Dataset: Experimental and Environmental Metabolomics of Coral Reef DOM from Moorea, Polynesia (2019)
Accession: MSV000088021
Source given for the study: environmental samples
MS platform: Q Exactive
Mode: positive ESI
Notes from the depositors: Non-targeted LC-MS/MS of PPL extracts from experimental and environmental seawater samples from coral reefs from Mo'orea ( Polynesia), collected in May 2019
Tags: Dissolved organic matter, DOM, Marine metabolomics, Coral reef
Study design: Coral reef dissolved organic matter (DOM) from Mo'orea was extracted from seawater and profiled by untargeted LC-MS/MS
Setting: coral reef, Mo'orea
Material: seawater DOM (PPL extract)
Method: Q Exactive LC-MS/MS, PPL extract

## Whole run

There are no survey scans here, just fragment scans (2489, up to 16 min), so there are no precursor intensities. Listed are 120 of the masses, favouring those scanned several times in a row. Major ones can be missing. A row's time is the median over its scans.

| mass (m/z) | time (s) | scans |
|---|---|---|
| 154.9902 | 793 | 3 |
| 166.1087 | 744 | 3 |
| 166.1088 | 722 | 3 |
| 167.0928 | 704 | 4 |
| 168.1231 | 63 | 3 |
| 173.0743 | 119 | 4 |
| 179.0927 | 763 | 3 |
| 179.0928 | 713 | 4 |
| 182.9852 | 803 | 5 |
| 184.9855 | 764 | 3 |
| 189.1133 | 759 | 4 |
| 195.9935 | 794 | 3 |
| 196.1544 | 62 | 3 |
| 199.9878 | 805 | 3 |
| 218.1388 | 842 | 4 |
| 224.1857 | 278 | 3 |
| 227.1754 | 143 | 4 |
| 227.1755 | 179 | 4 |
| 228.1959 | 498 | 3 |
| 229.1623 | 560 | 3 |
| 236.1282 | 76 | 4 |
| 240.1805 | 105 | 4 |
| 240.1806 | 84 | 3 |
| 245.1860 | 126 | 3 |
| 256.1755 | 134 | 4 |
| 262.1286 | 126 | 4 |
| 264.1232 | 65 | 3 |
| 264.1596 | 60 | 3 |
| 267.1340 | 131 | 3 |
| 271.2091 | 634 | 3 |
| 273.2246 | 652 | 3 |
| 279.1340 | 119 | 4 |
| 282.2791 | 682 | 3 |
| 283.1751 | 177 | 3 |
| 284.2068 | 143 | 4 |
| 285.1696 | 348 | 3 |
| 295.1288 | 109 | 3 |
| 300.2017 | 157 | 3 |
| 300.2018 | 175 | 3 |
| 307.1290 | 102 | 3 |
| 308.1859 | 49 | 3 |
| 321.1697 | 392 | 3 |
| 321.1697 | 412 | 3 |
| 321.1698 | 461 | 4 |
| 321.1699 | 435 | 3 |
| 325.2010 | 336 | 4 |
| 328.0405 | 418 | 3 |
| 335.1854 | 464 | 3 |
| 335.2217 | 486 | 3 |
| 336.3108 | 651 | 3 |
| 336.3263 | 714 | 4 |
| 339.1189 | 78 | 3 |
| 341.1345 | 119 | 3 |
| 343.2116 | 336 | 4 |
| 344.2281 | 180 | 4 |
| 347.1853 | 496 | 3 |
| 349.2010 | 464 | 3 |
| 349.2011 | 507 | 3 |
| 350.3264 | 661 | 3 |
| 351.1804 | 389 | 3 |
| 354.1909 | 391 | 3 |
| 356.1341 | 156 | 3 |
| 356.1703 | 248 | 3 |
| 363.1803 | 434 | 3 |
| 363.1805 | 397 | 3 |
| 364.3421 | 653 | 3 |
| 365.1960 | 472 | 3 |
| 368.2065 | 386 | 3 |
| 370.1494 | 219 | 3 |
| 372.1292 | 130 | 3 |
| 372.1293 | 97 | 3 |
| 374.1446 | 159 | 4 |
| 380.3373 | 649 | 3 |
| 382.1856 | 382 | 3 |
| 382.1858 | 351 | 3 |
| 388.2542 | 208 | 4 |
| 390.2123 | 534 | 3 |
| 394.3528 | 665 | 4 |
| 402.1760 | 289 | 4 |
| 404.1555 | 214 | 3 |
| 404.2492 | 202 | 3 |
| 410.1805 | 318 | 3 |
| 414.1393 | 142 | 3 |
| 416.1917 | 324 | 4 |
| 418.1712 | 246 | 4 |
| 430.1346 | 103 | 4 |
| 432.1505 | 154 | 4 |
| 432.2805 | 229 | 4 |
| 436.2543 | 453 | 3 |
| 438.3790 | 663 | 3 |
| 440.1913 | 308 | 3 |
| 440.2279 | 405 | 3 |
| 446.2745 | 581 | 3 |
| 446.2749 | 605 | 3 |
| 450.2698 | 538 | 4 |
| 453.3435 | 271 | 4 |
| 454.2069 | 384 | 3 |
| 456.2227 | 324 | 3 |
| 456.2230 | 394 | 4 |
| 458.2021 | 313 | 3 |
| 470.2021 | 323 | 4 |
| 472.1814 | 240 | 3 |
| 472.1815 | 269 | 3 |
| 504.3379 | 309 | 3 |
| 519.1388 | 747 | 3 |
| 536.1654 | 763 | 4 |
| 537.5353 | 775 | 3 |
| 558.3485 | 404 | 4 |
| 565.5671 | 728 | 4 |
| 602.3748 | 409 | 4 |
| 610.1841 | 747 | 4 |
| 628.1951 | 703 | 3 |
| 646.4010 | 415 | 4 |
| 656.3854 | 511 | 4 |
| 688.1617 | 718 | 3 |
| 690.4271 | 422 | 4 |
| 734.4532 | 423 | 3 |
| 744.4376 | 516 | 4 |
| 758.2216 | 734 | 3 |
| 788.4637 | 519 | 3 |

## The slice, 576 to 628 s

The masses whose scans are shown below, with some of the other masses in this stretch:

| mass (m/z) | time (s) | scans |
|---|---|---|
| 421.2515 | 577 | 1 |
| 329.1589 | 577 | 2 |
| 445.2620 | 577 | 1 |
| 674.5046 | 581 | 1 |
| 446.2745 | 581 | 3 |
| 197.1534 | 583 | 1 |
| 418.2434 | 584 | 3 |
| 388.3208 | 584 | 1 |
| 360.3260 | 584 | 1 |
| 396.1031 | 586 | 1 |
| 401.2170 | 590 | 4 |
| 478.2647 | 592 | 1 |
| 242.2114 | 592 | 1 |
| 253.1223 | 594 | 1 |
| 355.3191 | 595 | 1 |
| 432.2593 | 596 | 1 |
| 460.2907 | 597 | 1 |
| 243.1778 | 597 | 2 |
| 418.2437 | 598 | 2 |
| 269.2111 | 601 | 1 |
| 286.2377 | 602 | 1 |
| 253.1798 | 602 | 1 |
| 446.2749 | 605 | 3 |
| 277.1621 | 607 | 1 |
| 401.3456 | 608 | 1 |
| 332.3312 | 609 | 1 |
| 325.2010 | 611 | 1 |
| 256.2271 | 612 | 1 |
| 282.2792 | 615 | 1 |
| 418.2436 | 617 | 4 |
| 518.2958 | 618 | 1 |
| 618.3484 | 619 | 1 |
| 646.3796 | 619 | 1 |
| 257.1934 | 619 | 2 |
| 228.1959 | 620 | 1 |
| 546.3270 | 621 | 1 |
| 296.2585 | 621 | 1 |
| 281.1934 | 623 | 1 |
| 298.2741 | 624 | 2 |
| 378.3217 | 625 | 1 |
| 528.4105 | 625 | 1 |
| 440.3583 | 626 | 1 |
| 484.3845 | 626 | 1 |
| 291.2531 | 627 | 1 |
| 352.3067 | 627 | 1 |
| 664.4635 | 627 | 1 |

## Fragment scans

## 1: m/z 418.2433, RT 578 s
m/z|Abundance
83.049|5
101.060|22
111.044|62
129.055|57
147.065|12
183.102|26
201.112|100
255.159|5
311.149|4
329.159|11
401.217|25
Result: Level 3: C20H32O8 | [M+NH4]+ | (AA-BD)2 cylic or isomer | O=C1CCCCC(=O)OCCCCOC(=O)CCCCC(=O)OCCCCO1.
Fragment ions:
- 83.049 C5H7O+
- 101.060 C5H9O2+
- 111.044 C6H7O2+
- 129.055 C6H9O3+
- 147.065 C6H11O4+
- 183.102 C10H15O3+
- 201.112 C10H17O4+
- 255.159 C14H23O4+
- 401.217 C20H33O8+ loss of NH3

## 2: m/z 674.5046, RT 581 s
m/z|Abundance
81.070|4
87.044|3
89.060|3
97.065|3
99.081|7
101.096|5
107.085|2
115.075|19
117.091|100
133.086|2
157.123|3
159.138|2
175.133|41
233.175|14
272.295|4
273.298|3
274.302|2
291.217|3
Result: Likely PPG (11), CC(O)COC(C)COC(C)COC(C)COC(C)COC(C)COC(C)COC(C)COC(C)COC(C)COC(C)CO (C33H68O12, [M+NH4]+). Confidence 0.70. Likely class: Organooxygen compounds.
Candidates for C33H68O12 [M+NH4]+, with the chance of each:
- PPG (11), CC(O)COC(C)COC(C)COC(C)COC(C)COC(C)COC(C)COC(C)COC(C)COC(C)COC(C)CO, p=0.70
- other, p=0.30
Fragment ions:
- 99.081 C6H11O+
- 101.096 C6H13O+
- 115.075 C6H11O2+
- 117.091 C6H13O2+
- 175.133 C9H19O3+
- 233.175 C12H25O4+

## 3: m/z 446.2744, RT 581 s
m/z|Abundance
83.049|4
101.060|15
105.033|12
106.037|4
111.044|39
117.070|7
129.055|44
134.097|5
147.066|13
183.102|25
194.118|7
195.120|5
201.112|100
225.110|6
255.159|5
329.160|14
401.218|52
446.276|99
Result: Ion C22H40NO8+, likely [M+NH4]+ of C22H36O8; structure open. Confidence 0.91.
Fragment ions:
- 83.049 C5H7O+
- 101.060 C5H9O2+
- 105.033 C7H5O+
- 111.044 C6H7O2+
- 117.070 C9H9+
- 129.055 C6H9O3+
- 147.066 C6H11O4+
- 183.102 C10H15O3+
- 194.118 C11H16NO2+
- 201.112 C10H17O4+
- 255.159 C14H23O4+
- 329.160 C16H25O7+
- 401.218 C20H33O8+ loss of C2H7N
- 446.276 precursor

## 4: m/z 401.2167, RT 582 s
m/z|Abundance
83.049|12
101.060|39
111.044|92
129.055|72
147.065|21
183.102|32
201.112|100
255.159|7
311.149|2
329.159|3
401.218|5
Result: Ion formula C20H33O8+; adduct and structure open. Confidence 1.00.
Fragment ions:
- 83.049 C5H7O+
- 101.060 C5H9O2+
- 111.044 C6H7O2+
- 129.055 C6H9O3+
- 147.065 C6H11O4+
- 183.102 C10H15O3+
- 201.112 C10H17O4+
- 255.159 C14H23O4+
- 401.218 precursor

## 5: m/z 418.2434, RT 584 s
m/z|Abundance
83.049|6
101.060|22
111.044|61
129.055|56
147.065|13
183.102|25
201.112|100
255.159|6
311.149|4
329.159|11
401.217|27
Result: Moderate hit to (AA-BD)2 cylic, O=C1CCCCC(=O)OCCCCOC(=O)CCCCC(=O)OCCCCO1; C20H32O8 as [M+NH4]+. The formula is firmer than the structure.
Fragment ions:
- 83.049 C5H7O+
- 101.060 C5H9O2+
- 111.044 C6H7O2+
- 129.055 C6H9O3+
- 147.065 C6H11O4+
- 183.102 C10H15O3+
- 201.112 C10H17O4+
- 255.159 C14H23O4+
- 401.217 C20H33O8+ loss of NH3

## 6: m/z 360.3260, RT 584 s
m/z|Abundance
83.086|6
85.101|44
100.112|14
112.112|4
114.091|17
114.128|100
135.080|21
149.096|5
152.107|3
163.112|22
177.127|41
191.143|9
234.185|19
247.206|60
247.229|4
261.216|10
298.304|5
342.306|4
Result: Ion C24H42NO+, likely [M+H]+ of C24H41NO; structure open. Confidence 0.72.
Fragment ions:
- 83.086 C6H11+
- 85.101 C6H13+
- 100.112 C6H14N+
- 114.091 C6H12NO+
- 114.128 C7H16N+
- 135.080 C9H11O+
- 149.096 C10H13O+
- 163.112 C11H15O+
- 177.127 C12H17O+
- 191.143 C13H19O+
- 234.185 C15H24NO+
- 247.206 C17H27O+

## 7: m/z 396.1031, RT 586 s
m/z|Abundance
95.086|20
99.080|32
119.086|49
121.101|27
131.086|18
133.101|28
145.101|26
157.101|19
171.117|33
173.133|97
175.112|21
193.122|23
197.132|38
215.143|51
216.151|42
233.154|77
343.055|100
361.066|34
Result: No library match. Formula candidates: C19H23ClNO4S+ 0.17. Precursor loses H2O + NH3 to 361.066. Fragments with one fitting formula: 173.133 C13H17+, 171.117 C13H15+, 157.101 C12H13+, 145.101 C11H13+, 133.101 C10H13+, 131.086 C10H11+, 121.101 C9H13+, 119.086 C9H11+, 99.080 C6H11O+, 95.086 C7H11+.

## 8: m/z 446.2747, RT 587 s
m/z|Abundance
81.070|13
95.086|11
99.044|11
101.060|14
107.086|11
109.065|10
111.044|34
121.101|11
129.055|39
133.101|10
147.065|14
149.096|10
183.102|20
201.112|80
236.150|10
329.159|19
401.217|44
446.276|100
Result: Ion C22H40NO8+, likely [M+NH4]+ of C22H36O8; structure open. Confidence 0.89.
Fragment ions:
- 81.070 C6H9+
- 95.086 C7H11+
- 99.044 C5H7O2+
- 101.060 C5H9O2+
- 107.086 C8H11+
- 109.065 C7H9O+
- 111.044 C6H7O2+
- 121.101 C9H13+
- 129.055 C6H9O3+
- 133.101 C10H13+
- 147.065 C6H11O4+
- 149.096 C10H13O+
- 183.102 C10H15O3+
- 201.112 C10H17O4+
- 236.150 C10H22NO5+
- 329.159 C16H25O7+
- 401.217 C20H33O8+ loss of C2H7N
- 446.276 precursor

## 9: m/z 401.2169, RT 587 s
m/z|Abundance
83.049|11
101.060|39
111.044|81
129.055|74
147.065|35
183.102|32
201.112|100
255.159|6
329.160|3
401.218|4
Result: Ion formula C20H33O8+; adduct and structure open. Confidence 1.00.
Fragment ions:
- 83.049 C5H7O+
- 101.060 C5H9O2+
- 111.044 C6H7O2+
- 129.055 C6H9O3+
- 147.065 C6H11O4+
- 183.102 C10H15O3+
- 201.112 C10H17O4+
- 255.159 C14H23O4+
- 401.218 precursor

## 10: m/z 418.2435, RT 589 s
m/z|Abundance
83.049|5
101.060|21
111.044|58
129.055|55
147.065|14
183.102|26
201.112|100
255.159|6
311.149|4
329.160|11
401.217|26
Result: Tentative: (AA-BD)2 cylic (C20H32O8, [M+NH4]+), O=C1CCCCC(=O)OCCCCOC(=O)CCCCC(=O)OCCCCO1, or a close isomer.
Fragment ions:
- 83.049 C5H7O+
- 101.060 C5H9O2+
- 111.044 C6H7O2+
- 129.055 C6H9O3+
- 147.065 C6H11O4+
- 183.102 C10H15O3+
- 201.112 C10H17O4+
- 255.159 C14H23O4+
- 401.217 C20H33O8+ loss of NH3

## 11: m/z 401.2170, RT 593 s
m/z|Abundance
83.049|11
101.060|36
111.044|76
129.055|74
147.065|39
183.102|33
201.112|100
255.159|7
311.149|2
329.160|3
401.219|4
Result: Ion formula C20H33O8+; adduct and structure open. Confidence 1.00.
Fragment ions:
- 83.049 C5H7O+
- 101.060 C5H9O2+
- 111.044 C6H7O2+
- 129.055 C6H9O3+
- 147.065 C6H11O4+
- 183.102 C10H15O3+
- 201.112 C10H17O4+
- 255.159 C14H23O4+
- 401.219 precursor

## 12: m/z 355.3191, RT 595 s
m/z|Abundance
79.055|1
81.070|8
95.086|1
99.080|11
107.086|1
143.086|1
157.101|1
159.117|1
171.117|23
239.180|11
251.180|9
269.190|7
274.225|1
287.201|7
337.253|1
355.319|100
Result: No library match. No confident formula. Fragments with one fitting formula: 99.080 C6H11O+, 81.070 C6H9+.

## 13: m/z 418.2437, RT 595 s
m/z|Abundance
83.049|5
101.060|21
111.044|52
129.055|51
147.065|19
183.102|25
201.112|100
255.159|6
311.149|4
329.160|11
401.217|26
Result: Tentative: (AA-BD)2 cylic (C20H32O8, [M+NH4]+), O=C1CCCCC(=O)OCCCCOC(=O)CCCCC(=O)OCCCCO1, or a close isomer.
Fragment ions:
- 83.049 C5H7O+
- 101.060 C5H9O2+
- 111.044 C6H7O2+
- 129.055 C6H9O3+
- 147.065 C6H11O4+
- 183.102 C10H15O3+
- 201.112 C10H17O4+
- 255.159 C14H23O4+
- 401.217 C20H33O8+ loss of NH3

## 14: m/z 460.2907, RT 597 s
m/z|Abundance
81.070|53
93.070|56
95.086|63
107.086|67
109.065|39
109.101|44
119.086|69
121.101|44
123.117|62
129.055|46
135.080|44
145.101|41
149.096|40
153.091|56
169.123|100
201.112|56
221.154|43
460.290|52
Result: Tentative composition C23H42NO8+. Confidence 0.60.
Fragment ions:
- 81.070 C6H9+
- 93.070 C7H9+
- 95.086 C7H11+
- 107.086 C8H11+
- 109.065 C7H9O+
- 109.101 C8H13+
- 119.086 C9H11+
- 121.101 C9H13+
- 123.117 C9H15+
- 129.055 C6H9O3+
- 135.080 C9H11O+
- 145.101 C11H13+
- 149.096 C10H13O+
- 153.091 C9H13O2+
- 169.123 C10H17O2+
- 201.112 C10H17O4+
- 221.154 C14H21O2+
- 460.290 precursor

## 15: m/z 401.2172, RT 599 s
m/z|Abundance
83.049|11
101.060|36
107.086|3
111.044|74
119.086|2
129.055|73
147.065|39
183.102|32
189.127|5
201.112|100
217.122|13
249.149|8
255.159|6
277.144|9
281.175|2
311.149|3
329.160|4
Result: Ion formula C20H33O8+; adduct and structure open. Confidence 1.00.
Fragment ions:
- 83.049 C5H7O+
- 101.060 C5H9O2+
- 111.044 C6H7O2+
- 129.055 C6H9O3+
- 147.065 C6H11O4+
- 183.102 C10H15O3+
- 189.127 C13H17O+
- 201.112 C10H17O4+
- 217.122 C14H17O2+
- 249.149 C15H21O3+
- 255.159 C14H23O4+

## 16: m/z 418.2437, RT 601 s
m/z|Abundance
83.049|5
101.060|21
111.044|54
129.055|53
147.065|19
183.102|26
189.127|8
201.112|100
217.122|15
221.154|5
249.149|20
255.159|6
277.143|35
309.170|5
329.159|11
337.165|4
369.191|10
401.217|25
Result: Ion formula C20H36NO8+; adduct and structure open. Confidence 1.00.
Fragment ions:
- 83.049 C5H7O+
- 101.060 C5H9O2+
- 111.044 C6H7O2+
- 129.055 C6H9O3+
- 147.065 C6H11O4+
- 183.102 C10H15O3+
- 189.127 C13H17O+
- 201.112 C10H17O4+
- 217.122 C14H17O2+
- 221.154 C14H21O2+
- 255.159 C14H23O4+
- 309.170 C17H25O5+
- 329.159 C16H25O7+ loss of C4H11NO
- 337.165 C18H25O6+
- 369.191 C19H29O7+
- 401.217 C20H33O8+ loss of NH3

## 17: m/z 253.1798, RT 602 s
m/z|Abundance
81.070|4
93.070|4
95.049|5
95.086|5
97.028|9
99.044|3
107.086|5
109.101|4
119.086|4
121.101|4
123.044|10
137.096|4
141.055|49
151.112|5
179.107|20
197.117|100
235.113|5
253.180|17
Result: Ion C15H25O3+, likely [M+H]+ of C15H24O3; structure open. Confidence 0.96.
Fragment ions:
- 95.049 C6H7O+
- 95.086 C7H11+
- 97.028 C5H5O2+
- 107.086 C8H11+
- 109.101 C8H13+
- 121.101 C9H13+
- 123.044 C7H7O2+
- 141.055 C7H9O3+
- 151.112 C10H15O+
- 179.107 C11H15O2+ loss of C4H10O
- 197.117 C11H17O3+ loss of C4H8
- 253.180 precursor

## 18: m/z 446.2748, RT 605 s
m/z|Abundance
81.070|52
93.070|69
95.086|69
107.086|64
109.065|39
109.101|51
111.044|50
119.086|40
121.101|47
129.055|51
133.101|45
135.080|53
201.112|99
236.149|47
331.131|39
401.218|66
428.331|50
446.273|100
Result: Ion formula C22H40NO8+; adduct and structure open. Confidence 0.91.
Fragment ions:
- 81.070 C6H9+
- 93.070 C7H9+
- 95.086 C7H11+
- 107.086 C8H11+
- 109.065 C7H9O+
- 109.101 C8H13+
- 111.044 C6H7O2+
- 119.086 C9H11+
- 121.101 C9H13+
- 129.055 C6H9O3+
- 133.101 C10H13+
- 135.080 C9H11O+
- 201.112 C10H17O4+
- 236.149 C10H22NO5+
- 401.218 C20H33O8+ loss of C2H7N
- 446.273 precursor

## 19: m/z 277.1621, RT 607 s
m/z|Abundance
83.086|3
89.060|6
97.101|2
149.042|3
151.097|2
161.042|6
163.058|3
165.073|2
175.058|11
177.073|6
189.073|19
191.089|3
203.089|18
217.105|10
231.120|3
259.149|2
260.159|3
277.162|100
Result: Tentative composition C17H25OS+. A better scan would help confirm this. Confidence 0.88.
Fragment ions:
- 83.086 C6H11+
- 97.101 C7H13+
- 149.042 C9H9S+
- 161.042 C10H9S+
- 163.058 C10H11S+
- 165.073 C10H13S+
- 175.058 C11H11S+
- 177.073 C11H13S+
- 189.073 C12H13S+ loss of C5H12O
- 191.089 C12H15S+ loss of C5H10O
- 203.089 C13H15S+ loss of C4H10O
- 217.105 C14H17S+ loss of C3H8O
- 231.120 C15H19S+ loss of C2H6O
- 260.159 C17H24S+•
- 277.162 precursor

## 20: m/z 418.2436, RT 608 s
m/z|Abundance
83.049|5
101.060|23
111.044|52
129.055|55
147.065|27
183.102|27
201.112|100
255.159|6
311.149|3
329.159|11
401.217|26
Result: C20H32O8, [M+NH4]+: (AA-BD)2 cylic or an isomer (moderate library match). O=C1CCCCC(=O)OCCCCOC(=O)CCCCC(=O)OCCCCO1.
Fragment ions:
- 83.049 C5H7O+
- 101.060 C5H9O2+
- 111.044 C6H7O2+
- 129.055 C6H9O3+
- 147.065 C6H11O4+
- 183.102 C10H15O3+
- 201.112 C10H17O4+
- 255.159 C14H23O4+
- 401.217 C20H33O8+ loss of NH3

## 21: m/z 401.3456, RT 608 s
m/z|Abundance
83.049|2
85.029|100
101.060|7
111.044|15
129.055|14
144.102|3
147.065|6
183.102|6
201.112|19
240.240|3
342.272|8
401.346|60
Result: Tentative composition C23H46NO4+. What was isolated is the M+1 isotope of that ion. Confidence 0.81.

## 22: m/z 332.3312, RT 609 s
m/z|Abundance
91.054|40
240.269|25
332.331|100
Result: [M]+ of C23H42N; a weak lead is Benzyl-dimethyl-tetradecylammonium, CCCCCCCCCCCCCC[N+](C)(C)Cc1ccccc1 or something close to it. Confidence 0.67. Likely class: Benzene and substituted derivatives.
Candidates for C23H42N [M]+, with the chance of each:
- Benzyl-dimethyl-tetradecylammonium, CCCCCCCCCCCCCC[N+](C)(C)Cc1ccccc1, p=0.32
- other, p=0.68
Fragment ions:
- 91.054 C7H7+
- 240.269 C16H34N+ loss of C7H8
- 332.331 precursor

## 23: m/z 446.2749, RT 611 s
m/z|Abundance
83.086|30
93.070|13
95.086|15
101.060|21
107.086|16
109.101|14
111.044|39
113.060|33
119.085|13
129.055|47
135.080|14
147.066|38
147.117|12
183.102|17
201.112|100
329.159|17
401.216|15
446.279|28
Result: Ion C22H40NO8+, likely [M+NH4]+ of C22H36O8; structure open. Confidence 0.91.
Fragment ions:
- 83.086 C6H11+
- 93.070 C7H9+
- 95.086 C7H11+
- 101.060 C5H9O2+
- 107.086 C8H11+
- 109.101 C8H13+
- 111.044 C6H7O2+
- 113.060 C6H9O2+
- 119.085 C9H11+
- 129.055 C6H9O3+
- 135.080 C9H11O+
- 147.066 C6H11O4+
- 147.117 C11H15+
- 183.102 C10H15O3+
- 201.112 C10H17O4+
- 329.159 C16H25O7+
- 401.216 C20H33O8+ loss of C2H7N
- 446.279 precursor

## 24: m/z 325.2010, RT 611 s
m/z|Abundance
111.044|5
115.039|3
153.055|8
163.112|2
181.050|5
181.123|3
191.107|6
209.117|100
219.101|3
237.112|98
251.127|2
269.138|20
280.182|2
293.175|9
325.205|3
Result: Ion C18H29O5+, likely [M+H]+ of C18H28O5; structure open. Confidence 0.84.
Fragment ions:
- 111.044 C6H7O2+
- 153.055 C8H9O3+
- 181.050 C9H9O4+
- 191.107 C12H15O2+
- 209.117 C12H17O3+
- 237.112 C13H17O4+ loss of C5H12O
- 269.138 C14H21O5+ loss of C4H8
- 293.175 C17H25O4+ loss of CH4O

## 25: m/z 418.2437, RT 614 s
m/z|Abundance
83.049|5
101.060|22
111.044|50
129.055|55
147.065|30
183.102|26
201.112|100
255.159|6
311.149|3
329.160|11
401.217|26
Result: Level 3: C20H32O8 | [M+NH4]+ | (AA-BD)2 cylic or isomer | O1CCCCOC(=O)CCCCC(=O)OCCCCOC(=O)CCCCC1=O.
Fragment ions:
- 83.049 C5H7O+
- 101.060 C5H9O2+
- 111.044 C6H7O2+
- 129.055 C6H9O3+
- 147.065 C6H11O4+
- 183.102 C10H15O3+
- 201.112 C10H17O4+
- 255.159 C14H23O4+
- 401.217 C20H33O8+ loss of NH3

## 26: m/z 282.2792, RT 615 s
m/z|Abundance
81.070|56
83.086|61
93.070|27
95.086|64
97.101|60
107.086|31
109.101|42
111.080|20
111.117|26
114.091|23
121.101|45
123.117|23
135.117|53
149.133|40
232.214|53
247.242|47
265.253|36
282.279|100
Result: Tentatively the lipid FA 18:1 amide (C18H35NO, [M+H]+). Confidence 0.62.
Fragment ions:
- 81.070 C6H9+
- 83.086 C6H11+
- 93.070 C7H9+
- 95.086 C7H11+
- 97.101 C7H13+
- 107.086 C8H11+
- 109.101 C8H13+
- 111.080 C7H11O+
- 111.117 C8H15+
- 114.091 C6H12NO+
- 121.101 C9H13+
- 123.117 C9H15+
- 135.117 C10H15+
- 149.133 C11H17+
- 247.242 C18H31+ loss of H2O + NH3
- 265.253 C18H33O+ loss of NH3
- 282.279 precursor

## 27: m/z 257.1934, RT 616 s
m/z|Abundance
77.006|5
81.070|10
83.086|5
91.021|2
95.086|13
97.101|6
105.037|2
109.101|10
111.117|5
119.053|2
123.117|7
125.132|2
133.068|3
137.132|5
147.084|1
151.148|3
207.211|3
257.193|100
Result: Ion formula C15H29OS+; adduct and structure open. Confidence 0.95.
Fragment ions:
- 77.006 C2H5OS+
- 81.070 C6H9+
- 83.086 C6H11+
- 91.021 C3H7OS+
- 95.086 C7H11+
- 97.101 C7H13+
- 105.037 C4H9OS+
- 109.101 C8H13+
- 111.117 C8H15+
- 119.053 C5H11OS+
- 123.117 C9H15+
- 125.132 C9H17+
- 133.068 C6H13OS+
- 137.132 C10H17+
- 147.084 C7H15OS+
- 151.148 C11H19+
- 207.211 C15H27+ loss of H2OS
- 257.193 precursor

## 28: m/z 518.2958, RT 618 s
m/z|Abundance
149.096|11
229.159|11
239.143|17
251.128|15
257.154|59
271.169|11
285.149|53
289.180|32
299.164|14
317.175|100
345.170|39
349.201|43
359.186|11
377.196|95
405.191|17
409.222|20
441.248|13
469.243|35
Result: Ion formula C25H44NO10+; adduct and structure open. A better scan would help confirm this. Much of the strong signal is not assigned to this ion.

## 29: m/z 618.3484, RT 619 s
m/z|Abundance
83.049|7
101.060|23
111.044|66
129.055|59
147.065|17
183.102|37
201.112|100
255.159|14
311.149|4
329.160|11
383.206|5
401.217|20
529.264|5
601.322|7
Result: Likely (AA-BD)3 cyclic, O=C1CCCCC(=O)OCCCCOC(=O)CCCCC(=O)OCCCCOC(=O)CCCCC(=O)OCCCCO1 (C30H48O12, [M+NH4]+). Confidence 0.82.
Candidates for C30H48O12 [M+NH4]+, with the chance of each:
- (AA-BD)3 cyclic, O=C1CCCCC(=O)OCCCCOC(=O)CCCCC(=O)OCCCCOC(=O)CCCCC(=O)OCCCCO1, p=0.82
- other, p=0.18
Fragment ions:
- 83.049 C5H7O+
- 101.060 C5H9O2+
- 111.044 C6H7O2+
- 129.055 C6H9O3+
- 147.065 C6H11O4+
- 183.102 C10H15O3+
- 201.112 C10H17O4+
- 255.159 C14H23O4+
- 329.160 C16H25O7+
- 383.206 C20H31O7+
- 401.217 C20H33O8+
- 529.264 C26H41O11+ loss of C4H11NO
- 601.322 C30H49O12+ loss of NH3

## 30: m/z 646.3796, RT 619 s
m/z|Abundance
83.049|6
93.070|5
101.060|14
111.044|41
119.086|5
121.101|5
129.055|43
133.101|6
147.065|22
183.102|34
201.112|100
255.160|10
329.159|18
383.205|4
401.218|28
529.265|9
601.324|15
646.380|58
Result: Ion C32H56NO12+, likely [M+NH4]+ of C32H52O12; structure open. Confidence 0.84.
Fragment ions:
- 83.049 C5H7O+
- 93.070 C7H9+
- 101.060 C5H9O2+
- 111.044 C6H7O2+
- 119.086 C9H11+
- 121.101 C9H13+
- 129.055 C6H9O3+
- 133.101 C10H13+
- 147.065 C6H11O4+
- 183.102 C10H15O3+
- 201.112 C10H17O4+
- 255.160 C14H23O4+
- 329.159 C16H25O7+
- 401.218 C20H33O8+
- 529.265 C26H41O11+
- 601.324 C30H49O12+ loss of C2H7N
- 646.380 precursor

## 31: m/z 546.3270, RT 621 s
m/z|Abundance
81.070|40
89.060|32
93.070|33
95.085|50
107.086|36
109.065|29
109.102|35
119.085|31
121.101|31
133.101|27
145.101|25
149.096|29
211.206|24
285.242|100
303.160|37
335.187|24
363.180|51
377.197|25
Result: Tentative composition C27H48NO10+. Confidence 0.56.
Fragment ions:
- 81.070 C6H9+
- 89.060 C4H9O2+
- 93.070 C7H9+
- 95.085 C7H11+
- 107.086 C8H11+
- 109.065 C7H9O+
- 109.102 C8H13+
- 119.085 C9H11+
- 121.101 C9H13+
- 133.101 C10H13+
- 145.101 C11H13+
- 149.096 C10H13O+
- 211.206 C14H27O+
- 285.242 C17H33O3+

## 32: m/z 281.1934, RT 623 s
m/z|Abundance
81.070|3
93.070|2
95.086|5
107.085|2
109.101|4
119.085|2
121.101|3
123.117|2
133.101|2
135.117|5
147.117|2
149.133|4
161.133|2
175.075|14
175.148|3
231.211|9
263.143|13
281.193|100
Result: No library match. No confident formula. Fragments with one fitting formula: 161.133 C12H17+, 149.133 C11H17+, 147.117 C11H15+, 135.117 C10H15+, 133.101 C10H13+, 123.117 C9H15+, 121.101 C9H13+, 119.085 C9H11+, 109.101 C8H13+, 107.085 C8H11+, 95.086 C7H11+, 93.070 C7H9+, 81.070 C6H9+.

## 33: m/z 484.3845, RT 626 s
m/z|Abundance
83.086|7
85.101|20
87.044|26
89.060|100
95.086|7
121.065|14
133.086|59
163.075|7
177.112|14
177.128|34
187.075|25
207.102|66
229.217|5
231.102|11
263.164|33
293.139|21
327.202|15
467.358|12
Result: Ion C24H54NO8+, likely [M+NH4]+ of C24H50O8; structure open. Confidence 0.73.
Candidates for C24H50O8 [M+NH4]+, with the chance of each:
- CCCCCCCCCCOCCOCCOCCOCCOCCOCCOCCO, p=0.29
- OCCOCCOCCOCCCCCCCCCCCCOCCOCCOCCO, p=0.04
- other, p=0.67
Fragment ions:
- 83.086 C6H11+
- 85.101 C6H13+
- 87.044 C4H7O2+
- 89.060 C4H9O2+
- 95.086 C7H11+
- 121.065 C8H9O+
- 133.086 C6H13O3+
- 163.075 C10H11O2+
- 177.112 C8H17O4+
- 177.128 C12H17O+
- 207.102 C12H15O3+
- 229.217 C14H29O2+
- 263.164 C16H23O3+
- 327.202 C14H31O8+
- 467.358 C24H51O8+ loss of NH3

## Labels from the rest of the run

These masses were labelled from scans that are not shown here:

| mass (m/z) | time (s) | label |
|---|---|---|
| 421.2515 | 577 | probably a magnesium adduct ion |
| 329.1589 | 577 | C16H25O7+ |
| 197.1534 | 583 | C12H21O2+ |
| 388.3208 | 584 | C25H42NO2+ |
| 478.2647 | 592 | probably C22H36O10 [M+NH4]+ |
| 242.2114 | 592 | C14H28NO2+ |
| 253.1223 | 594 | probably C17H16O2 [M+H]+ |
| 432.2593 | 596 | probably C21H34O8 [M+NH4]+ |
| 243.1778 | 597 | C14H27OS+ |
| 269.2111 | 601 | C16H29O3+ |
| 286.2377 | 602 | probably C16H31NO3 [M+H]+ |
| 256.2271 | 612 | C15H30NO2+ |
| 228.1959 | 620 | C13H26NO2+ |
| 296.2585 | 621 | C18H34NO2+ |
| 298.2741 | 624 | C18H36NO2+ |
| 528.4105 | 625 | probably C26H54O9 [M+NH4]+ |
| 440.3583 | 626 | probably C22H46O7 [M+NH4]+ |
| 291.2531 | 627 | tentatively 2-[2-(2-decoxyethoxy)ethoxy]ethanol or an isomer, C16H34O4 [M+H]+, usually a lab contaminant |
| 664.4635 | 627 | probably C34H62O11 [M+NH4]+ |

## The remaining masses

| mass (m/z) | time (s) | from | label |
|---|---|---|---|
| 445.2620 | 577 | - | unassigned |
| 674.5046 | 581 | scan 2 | likely PPG (11), C33H68O12 [M+NH4]+, usually a lab contaminant |
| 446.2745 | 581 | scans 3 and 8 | probably C22H36O8 [M+NH4]+ |
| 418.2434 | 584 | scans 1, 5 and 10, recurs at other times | tentatively (AA-BD)2 cylic or an isomer, C20H32O8 [M+NH4]+, usually a lab contaminant (perhaps background, or a peak's tail) |
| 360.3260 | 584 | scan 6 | probably C24H41NO [M+H]+ |
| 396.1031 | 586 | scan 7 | unassigned |
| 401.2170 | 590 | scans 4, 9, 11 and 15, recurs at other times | C20H33O8+ (perhaps background, or a peak's tail) |
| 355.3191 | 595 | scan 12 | unassigned |
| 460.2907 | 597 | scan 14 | tentatively C23H42NO8+ |
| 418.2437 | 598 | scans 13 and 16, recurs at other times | tentatively (AA-BD)2 cylic or an isomer, C20H32O8 [M+NH4]+, usually a lab contaminant (perhaps background, or a peak's tail) |
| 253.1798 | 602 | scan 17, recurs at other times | probably C15H24O3 [M+H]+ (perhaps background, or a peak's tail) |
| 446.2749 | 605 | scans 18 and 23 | probably C22H36O8 [M+NH4]+ |
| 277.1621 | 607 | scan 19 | tentatively C17H25OS+ |
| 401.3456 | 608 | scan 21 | perhaps an isotope peak of C23H46NO4+ |
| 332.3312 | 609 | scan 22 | tentatively Benzyl-dimethyl-tetradecylammonium or an isomer, C23H42N [M]+, usually a lab contaminant |
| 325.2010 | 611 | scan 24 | probably C18H28O5 [M+H]+ |
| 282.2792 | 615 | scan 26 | tentatively FA 18:1 amide, C18H35NO [M+H]+, usually a lab contaminant |
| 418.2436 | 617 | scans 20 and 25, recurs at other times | tentatively (AA-BD)2 cylic or an isomer, C20H32O8 [M+NH4]+, usually a lab contaminant (perhaps background, or a peak's tail) |
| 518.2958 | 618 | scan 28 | probably C25H44NO10+ (the spectrum may be mixed) |
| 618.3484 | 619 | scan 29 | likely (AA-BD)3 cyclic, C30H48O12 [M+NH4]+, usually a lab contaminant |
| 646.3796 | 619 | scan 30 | probably C32H52O12 [M+NH4]+ |
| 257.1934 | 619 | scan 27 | C15H29OS+ |
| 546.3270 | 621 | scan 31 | tentatively C27H48NO10+ |
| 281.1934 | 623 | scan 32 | unassigned |
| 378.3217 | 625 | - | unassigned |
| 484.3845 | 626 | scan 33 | probably C24H50O8 [M+NH4]+ |
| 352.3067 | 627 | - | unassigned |